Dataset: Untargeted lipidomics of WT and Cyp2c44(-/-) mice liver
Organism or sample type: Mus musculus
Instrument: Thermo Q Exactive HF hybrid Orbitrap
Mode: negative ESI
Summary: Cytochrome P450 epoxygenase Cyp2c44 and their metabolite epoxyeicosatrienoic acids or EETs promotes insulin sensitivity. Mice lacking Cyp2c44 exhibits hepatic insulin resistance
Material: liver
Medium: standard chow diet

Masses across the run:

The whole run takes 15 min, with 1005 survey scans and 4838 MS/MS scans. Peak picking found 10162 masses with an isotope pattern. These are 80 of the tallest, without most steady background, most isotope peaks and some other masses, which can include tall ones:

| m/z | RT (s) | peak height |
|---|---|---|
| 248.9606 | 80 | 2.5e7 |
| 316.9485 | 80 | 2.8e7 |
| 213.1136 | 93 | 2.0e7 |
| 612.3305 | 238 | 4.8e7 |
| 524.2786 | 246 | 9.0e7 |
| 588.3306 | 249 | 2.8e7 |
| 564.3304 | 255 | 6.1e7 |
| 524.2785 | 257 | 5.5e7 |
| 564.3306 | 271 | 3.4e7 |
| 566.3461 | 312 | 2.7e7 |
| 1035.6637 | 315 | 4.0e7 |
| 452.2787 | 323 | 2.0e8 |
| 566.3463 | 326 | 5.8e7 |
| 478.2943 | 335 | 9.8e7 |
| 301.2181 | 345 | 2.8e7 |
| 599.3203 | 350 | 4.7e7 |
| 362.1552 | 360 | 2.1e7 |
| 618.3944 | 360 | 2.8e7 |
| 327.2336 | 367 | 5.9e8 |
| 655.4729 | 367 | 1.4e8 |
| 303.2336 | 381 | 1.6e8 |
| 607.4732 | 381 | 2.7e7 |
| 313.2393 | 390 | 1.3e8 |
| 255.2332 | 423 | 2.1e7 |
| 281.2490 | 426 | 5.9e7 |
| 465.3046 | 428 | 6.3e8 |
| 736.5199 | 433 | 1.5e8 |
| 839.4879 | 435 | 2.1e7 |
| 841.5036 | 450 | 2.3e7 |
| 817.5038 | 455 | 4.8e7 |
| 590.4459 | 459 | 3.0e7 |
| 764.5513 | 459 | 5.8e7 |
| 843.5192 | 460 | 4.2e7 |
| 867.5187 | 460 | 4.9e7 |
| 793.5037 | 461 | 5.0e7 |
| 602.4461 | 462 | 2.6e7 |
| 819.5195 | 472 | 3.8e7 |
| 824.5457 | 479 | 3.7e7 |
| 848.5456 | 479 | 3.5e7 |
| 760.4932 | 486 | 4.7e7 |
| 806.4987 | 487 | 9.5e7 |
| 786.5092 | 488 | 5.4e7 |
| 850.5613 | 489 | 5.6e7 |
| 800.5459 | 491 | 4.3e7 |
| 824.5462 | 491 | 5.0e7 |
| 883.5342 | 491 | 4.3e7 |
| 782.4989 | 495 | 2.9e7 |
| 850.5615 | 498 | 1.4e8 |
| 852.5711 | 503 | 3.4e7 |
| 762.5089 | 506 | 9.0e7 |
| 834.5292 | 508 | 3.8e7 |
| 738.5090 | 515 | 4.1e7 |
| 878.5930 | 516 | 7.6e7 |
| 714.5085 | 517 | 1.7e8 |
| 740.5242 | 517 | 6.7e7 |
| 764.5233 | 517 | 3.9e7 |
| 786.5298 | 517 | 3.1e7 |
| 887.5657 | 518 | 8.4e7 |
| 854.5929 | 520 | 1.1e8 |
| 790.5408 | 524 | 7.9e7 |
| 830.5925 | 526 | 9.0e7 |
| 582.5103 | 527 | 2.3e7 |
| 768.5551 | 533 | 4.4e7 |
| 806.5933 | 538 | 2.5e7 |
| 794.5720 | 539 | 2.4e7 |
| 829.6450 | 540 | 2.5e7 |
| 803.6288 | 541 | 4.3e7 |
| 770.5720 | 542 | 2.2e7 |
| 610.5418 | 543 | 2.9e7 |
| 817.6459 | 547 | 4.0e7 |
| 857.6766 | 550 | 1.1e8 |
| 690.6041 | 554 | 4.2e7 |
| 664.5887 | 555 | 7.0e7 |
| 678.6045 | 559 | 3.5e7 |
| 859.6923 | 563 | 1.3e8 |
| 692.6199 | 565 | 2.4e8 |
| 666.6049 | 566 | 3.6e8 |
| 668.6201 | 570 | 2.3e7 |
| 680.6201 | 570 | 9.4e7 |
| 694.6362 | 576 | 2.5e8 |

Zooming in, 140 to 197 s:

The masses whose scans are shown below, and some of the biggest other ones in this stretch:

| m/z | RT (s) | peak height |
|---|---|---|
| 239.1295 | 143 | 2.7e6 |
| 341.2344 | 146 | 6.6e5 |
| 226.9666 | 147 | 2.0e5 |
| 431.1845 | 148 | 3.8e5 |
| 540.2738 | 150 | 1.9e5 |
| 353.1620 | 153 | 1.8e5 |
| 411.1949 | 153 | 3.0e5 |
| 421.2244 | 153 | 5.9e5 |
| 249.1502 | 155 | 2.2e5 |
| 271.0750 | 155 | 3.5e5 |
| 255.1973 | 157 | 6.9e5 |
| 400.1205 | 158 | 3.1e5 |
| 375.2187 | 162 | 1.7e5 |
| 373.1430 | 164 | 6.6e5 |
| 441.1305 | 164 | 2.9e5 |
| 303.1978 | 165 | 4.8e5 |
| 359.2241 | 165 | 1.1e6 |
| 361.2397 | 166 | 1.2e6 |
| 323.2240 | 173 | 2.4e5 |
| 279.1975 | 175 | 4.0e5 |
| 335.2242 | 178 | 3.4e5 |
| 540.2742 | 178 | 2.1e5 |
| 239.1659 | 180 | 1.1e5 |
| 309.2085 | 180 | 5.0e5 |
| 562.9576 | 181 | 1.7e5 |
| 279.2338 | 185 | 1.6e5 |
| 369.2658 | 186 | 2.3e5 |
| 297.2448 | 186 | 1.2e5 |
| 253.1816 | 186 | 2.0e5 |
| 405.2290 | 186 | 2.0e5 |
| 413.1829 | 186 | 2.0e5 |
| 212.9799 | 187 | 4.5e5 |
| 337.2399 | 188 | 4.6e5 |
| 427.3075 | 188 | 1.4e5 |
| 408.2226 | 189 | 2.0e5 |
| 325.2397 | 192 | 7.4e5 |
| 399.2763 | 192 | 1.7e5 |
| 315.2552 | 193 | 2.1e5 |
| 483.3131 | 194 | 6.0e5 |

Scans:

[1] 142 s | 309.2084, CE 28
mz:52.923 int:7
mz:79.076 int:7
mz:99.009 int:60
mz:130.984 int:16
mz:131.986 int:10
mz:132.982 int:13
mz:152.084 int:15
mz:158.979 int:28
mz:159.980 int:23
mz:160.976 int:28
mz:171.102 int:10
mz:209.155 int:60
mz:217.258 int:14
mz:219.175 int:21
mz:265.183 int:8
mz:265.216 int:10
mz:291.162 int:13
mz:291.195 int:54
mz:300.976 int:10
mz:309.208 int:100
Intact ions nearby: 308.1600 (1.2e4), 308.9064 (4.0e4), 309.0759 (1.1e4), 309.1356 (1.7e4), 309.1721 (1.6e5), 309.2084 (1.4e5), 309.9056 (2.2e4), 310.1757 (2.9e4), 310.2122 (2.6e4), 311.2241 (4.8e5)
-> Ion formula probably C18H29O4-. A better scan would help confirm this. The spectrum may be mixed.

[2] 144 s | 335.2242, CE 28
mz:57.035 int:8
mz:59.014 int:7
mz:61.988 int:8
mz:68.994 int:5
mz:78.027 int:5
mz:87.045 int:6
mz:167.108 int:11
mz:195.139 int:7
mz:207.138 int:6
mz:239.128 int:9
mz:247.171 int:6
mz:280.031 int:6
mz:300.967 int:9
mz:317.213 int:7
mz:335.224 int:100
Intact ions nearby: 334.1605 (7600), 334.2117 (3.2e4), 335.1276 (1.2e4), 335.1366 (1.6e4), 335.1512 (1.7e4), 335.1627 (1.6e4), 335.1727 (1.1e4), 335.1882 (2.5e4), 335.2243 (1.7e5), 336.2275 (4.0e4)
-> Ion formula probably C20H31O4-. Estimated probability 0.70.
Peak assignments: m/z 57.035 C3H5O-; m/z 59.014 C2H3O2-; m/z 87.045 C4H7O2-; m/z 167.108 C10H15O2- (loss of C10H16O2); m/z 195.139 C12H19O2- (loss of C8H12O2); m/z 247.171 C16H23O2- (loss of C4H8O2); m/z 317.213 C20H29O3- (loss of H2O); m/z 335.224 precursor

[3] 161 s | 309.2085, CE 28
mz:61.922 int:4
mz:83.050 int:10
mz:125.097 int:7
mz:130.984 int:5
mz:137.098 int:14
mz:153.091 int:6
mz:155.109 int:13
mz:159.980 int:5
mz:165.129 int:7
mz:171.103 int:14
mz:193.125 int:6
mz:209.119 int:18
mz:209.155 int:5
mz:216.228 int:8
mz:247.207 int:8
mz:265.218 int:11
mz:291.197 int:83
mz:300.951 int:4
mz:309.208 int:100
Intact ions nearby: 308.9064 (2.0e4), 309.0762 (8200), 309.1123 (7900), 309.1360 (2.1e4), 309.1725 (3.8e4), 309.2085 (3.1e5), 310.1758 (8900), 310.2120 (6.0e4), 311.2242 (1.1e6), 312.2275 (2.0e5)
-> The ion is C18H29O4-. Estimated probability 1.00. Class: Fatty Acyls.
Peak assignments: m/z 83.050 C5H7O-; m/z 125.097 C8H13O- (loss of C10H16O3); m/z 137.098 C9H13O- (loss of C9H16O3); m/z 155.109 C9H15O2- (loss of C9H14O2); m/z 165.129 C11H17O- (loss of C7H12O3); m/z 171.103 C9H15O3- (loss of C9H14O); m/z 193.125 C12H17O2- (loss of C6H12O2); m/z 209.119 C12H17O3- (loss of C6H12O); m/z 209.155 C13H21O2- (loss of C5H8O2); m/z 247.207 C17H27O- (loss of CH2O3); m/z 265.218 C17H29O2- (loss of CO2); m/z 291.197 C18H27O3- (loss of H2O); m/z 309.208 precursor

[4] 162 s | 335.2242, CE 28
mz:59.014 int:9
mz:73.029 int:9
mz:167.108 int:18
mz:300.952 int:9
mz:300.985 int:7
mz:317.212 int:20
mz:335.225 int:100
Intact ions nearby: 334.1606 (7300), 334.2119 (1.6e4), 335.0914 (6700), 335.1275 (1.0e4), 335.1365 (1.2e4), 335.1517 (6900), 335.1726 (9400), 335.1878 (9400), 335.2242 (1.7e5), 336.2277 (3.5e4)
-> The ion is C20H31O4-. Estimated probability 0.96.
Peak assignments: m/z 59.014 C2H3O2-; m/z 73.029 C3H5O2-; m/z 167.108 C10H15O2- (loss of C10H16O2); m/z 317.212 C20H29O3- (loss of H2O); m/z 335.225 precursor

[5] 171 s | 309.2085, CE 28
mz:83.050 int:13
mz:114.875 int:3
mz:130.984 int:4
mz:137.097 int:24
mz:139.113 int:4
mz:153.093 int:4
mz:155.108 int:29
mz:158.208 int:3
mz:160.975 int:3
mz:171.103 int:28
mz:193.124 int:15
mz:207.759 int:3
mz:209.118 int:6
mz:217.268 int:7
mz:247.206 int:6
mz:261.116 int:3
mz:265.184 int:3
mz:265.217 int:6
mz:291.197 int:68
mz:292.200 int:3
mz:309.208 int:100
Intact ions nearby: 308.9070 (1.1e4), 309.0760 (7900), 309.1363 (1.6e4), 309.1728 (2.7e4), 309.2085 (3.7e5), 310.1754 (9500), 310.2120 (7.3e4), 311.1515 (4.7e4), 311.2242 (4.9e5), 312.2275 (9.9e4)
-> C18H29O4-; most likely C18H30O4 as [M-H]-. No structure assigned. Estimated probability 0.97. Class: Fatty Acyls.
Peak assignments: m/z 83.050 C5H7O-; m/z 137.097 C9H13O- (loss of C9H16O3); m/z 139.113 C9H15O- (loss of C9H14O3); m/z 153.093 C9H13O2- (loss of C9H16O2); m/z 155.108 C9H15O2- (loss of C9H14O2); m/z 171.103 C9H15O3- (loss of C9H14O); m/z 193.124 C12H17O2- (loss of C6H12O2); m/z 209.118 C12H17O3- (loss of C6H12O); m/z 247.206 C17H27O- (loss of CH2O3); m/z 265.217 C17H29O2- (loss of CO2); m/z 291.197 C18H27O3- (loss of H2O); m/z 309.208 precursor

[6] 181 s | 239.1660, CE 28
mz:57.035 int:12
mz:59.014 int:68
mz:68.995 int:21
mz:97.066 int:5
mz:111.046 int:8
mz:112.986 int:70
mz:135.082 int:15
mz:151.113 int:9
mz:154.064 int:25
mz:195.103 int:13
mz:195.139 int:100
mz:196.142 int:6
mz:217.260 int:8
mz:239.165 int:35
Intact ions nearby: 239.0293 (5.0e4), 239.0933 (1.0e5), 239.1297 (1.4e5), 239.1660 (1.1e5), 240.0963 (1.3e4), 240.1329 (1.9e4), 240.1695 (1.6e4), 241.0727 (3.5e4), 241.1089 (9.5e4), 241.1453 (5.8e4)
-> Ion formula probably C14H23O3-. Estimated probability 0.59. The spectrum may be mixed.
Peak assignments: m/z 57.035 C3H5O- (loss of C11H18O2); m/z 59.014 C2H3O2- (loss of C12H20O); m/z 97.066 C6H9O- (loss of C8H14O2); m/z 111.046 C6H7O2- (loss of C8H16O); m/z 135.082 C9H11O- (loss of C5H12O2); m/z 151.113 C10H15O- (loss of C4H8O2); m/z 154.064 C8H10O3-•; m/z 195.103 C11H15O3- (loss of C3H8); m/z 195.139 C12H19O2- (loss of C2H4O); m/z 239.165 precursor

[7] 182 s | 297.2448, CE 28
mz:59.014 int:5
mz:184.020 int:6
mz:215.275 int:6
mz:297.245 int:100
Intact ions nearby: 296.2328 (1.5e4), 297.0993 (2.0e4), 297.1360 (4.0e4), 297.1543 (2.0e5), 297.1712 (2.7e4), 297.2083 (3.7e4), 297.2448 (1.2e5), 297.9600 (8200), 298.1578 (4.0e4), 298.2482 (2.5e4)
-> The ion is C18H33O3-. A better scan would help confirm this. The spectrum may be mixed.

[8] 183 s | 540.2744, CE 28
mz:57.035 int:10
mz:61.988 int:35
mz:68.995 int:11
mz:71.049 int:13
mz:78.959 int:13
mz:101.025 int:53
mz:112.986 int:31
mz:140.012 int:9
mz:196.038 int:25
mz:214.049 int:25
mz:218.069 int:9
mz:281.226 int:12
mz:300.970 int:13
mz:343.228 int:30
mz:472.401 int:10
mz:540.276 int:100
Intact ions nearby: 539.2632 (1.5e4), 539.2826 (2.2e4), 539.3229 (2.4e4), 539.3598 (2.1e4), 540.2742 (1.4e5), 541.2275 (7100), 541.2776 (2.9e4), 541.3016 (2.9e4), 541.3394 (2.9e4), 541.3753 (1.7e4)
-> Ion formula probably C27H43NO8P-. This spectrum alone may not be enough to confirm it. Estimated probability 0.81.
Peak assignments: m/z 57.035 C3H5O-; m/z 71.049 C4H7O-; m/z 78.959 O3P-; m/z 101.025 C4H5O3-; m/z 140.012 C2H7NO4P-; m/z 196.038 C5H11NO5P-; m/z 214.049 C5H13NO6P-; m/z 281.226 C14H34O3P-; m/z 343.228 C22H31O3- (loss of C5H12NO5P); m/z 540.276 precursor

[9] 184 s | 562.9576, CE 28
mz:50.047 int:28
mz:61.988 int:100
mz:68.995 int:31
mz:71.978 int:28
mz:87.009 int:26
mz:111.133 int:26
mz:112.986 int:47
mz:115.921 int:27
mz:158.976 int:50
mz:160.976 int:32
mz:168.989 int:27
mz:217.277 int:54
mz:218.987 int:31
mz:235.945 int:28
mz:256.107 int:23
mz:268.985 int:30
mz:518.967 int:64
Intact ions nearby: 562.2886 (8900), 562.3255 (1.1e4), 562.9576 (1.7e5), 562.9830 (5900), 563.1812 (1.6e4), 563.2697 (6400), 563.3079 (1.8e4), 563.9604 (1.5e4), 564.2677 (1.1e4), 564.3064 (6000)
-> Reads as inorganic or metal-containing ion. A better scan would help confirm this. Estimated probability 0.78.

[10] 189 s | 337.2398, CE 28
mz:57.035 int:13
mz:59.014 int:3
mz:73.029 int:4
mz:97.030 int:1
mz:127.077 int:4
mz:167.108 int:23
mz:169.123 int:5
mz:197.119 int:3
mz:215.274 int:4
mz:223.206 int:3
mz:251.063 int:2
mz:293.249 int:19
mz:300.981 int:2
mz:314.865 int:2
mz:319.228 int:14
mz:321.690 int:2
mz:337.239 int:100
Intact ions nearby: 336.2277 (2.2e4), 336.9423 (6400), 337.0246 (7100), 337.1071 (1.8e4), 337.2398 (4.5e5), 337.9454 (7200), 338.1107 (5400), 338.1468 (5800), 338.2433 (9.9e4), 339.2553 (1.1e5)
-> The ion is C20H33O4-. Estimated probability 0.96. Class: Fatty Acyls. A better scan would help confirm this.
Peak assignments: m/z 57.035 C3H5O-; m/z 59.014 C2H3O2-; m/z 73.029 C3H5O2-; m/z 97.030 C5H5O2-; m/z 127.077 C7H11O2-; m/z 167.108 C10H15O2- (loss of C10H18O2); m/z 169.123 C10H17O2- (loss of C10H16O2); m/z 197.119 C11H17O3- (loss of C9H16O); m/z 293.249 C19H33O2- (loss of CO2); m/z 319.228 C20H31O3- (loss of H2O); m/z 337.239 precursor

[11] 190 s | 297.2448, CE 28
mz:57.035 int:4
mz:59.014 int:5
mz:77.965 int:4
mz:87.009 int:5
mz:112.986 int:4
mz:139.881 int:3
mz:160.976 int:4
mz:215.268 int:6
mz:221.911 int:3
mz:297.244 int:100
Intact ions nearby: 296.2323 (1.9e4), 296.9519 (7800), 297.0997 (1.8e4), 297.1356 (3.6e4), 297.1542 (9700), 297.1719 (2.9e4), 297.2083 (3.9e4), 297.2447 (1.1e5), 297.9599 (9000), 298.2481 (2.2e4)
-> The ion is C18H33O3-. A better scan would help confirm this. The spectrum may be mixed.

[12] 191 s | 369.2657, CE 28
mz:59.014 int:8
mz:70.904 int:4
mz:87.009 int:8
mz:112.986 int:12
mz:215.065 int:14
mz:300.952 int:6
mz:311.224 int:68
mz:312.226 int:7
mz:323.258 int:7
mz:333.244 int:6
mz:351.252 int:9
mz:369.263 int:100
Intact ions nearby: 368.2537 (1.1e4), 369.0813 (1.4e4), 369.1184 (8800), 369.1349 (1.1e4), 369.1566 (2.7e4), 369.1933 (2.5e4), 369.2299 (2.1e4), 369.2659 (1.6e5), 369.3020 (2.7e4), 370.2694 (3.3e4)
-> Formula candidates: C21H37O5- 0.86; C22H33N4O- 0.11. Assuming C21H37O5-: assigned product ions: 333.244 C21H33O3-, 311.224 C18H31O4-, 87.009 C3H3O3-, 59.014 C2H3O2-. The spectrum may be mixed.

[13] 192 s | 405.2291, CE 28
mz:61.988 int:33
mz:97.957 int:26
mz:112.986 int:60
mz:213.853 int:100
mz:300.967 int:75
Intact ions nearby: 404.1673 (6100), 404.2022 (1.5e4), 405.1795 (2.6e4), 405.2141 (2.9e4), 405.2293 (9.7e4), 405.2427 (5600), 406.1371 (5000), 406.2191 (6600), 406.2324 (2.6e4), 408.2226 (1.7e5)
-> Ion formula probably C23H33O6-. Another ion of the same compound would help confirm this. Much of the strong signal is not assigned to this ion.

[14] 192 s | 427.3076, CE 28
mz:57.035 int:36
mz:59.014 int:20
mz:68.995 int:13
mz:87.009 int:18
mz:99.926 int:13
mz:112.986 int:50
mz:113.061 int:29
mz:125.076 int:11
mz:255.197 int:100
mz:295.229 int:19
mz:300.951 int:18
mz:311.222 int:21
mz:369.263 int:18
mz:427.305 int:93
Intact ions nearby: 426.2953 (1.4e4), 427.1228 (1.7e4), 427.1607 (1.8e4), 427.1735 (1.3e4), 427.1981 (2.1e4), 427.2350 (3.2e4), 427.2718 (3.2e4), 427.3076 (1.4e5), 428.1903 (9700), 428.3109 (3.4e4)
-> C24H43O6-; most likely C24H44O6 as [M-H]-. No structure assigned. Estimated probability 0.74. The spectrum may be mixed.
Chance of each structure for C24H44O6 [M-H]-: CCCCCC1OC(=O)C(C)C(O)C(C)C(O)C(C)CC(C)C(=O)C(C)C(O)C1C 9%; CCC1OC(=O)C(C)C(O)C(C)C(O)C(C)CC(C)CC(C)C(=O)C(C)C(O)C1C 6%; other 85%
Peak assignments: m/z 57.035 C3H5O-; m/z 59.014 C2H3O2-; m/z 87.009 C3H3O3-; m/z 113.061 C6H9O2-; m/z 255.197 C15H27O3- (loss of C9H16O3); m/z 295.229 C18H31O3- (loss of C6H12O3); m/z 311.222 C18H31O4- (loss of C6H12O2); m/z 427.305 precursor

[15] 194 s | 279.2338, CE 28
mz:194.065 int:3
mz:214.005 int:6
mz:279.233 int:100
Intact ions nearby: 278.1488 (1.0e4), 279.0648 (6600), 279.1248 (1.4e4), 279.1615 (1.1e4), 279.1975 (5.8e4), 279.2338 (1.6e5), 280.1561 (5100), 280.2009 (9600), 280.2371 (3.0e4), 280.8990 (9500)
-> The ion is C18H31O2-. A better scan would help confirm this.

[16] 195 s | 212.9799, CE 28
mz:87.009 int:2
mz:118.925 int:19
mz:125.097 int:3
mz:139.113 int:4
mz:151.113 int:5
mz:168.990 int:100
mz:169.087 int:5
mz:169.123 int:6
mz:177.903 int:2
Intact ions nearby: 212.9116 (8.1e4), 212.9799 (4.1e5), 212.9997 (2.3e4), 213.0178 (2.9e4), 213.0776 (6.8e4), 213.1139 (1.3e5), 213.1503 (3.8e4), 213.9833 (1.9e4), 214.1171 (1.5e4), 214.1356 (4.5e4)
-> [M-H]- of C4HF7O2; probably PFBA, O=C(O)C(F)(F)C(F)(F)C(F)(F)F or a near isomer. Estimated probability 0.83. Class: Alkyl halides.
Chance of each structure for C4HF7O2 [M-H]-: PFBA, O=C(O)C(F)(F)C(F)(F)C(F)(F)F 48%; other 52%
Peak assignments: m/z 168.990 C3F7- (loss of CO2)

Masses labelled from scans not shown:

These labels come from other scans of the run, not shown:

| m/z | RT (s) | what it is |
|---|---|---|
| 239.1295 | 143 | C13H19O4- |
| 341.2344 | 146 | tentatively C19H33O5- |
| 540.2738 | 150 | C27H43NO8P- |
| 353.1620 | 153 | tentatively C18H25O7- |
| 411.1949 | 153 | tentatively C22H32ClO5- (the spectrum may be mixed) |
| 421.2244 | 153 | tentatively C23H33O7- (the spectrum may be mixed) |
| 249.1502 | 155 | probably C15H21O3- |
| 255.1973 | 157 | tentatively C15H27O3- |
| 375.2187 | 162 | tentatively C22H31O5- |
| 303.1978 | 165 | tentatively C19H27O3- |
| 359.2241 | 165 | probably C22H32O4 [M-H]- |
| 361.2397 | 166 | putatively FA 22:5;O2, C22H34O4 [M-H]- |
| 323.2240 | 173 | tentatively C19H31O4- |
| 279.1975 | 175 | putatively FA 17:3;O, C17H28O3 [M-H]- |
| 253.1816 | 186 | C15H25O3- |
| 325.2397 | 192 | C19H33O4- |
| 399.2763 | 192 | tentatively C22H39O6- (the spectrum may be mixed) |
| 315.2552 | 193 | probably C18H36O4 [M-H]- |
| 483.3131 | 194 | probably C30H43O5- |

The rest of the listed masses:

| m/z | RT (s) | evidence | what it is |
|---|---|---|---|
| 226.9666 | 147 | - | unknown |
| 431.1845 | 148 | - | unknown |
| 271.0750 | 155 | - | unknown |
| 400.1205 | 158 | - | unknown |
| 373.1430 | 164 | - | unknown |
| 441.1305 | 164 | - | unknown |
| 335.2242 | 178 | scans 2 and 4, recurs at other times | tentatively C20H31O4- (perhaps background, or a peak's tail) |
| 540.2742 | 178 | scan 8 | tentatively C27H43NO8P- |
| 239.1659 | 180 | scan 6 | tentatively C14H23O3- (the spectrum may be mixed) |
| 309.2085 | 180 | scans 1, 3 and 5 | probably C18H30O4 [M-H]- |
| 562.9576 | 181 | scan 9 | probably an inorganic or metal-containing ion |
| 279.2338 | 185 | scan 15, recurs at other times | probably C18H31O2- (perhaps background, or a peak's tail) |
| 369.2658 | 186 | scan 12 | unknown |
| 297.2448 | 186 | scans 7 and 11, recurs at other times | probably C18H33O3- (the spectrum may be mixed) (perhaps background, or a peak's tail) |
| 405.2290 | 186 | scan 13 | tentatively C23H33O6- (the spectrum may be mixed) |
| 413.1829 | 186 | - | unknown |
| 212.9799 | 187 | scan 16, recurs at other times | likely PFBA or an isomer, C4HF7O2 [M-H]-, usually a lab contaminant (perhaps background, or a peak's tail) |
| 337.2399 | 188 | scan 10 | probably C20H33O4- |
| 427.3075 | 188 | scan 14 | probably C24H44O6 [M-H]- (the spectrum may be mixed) |
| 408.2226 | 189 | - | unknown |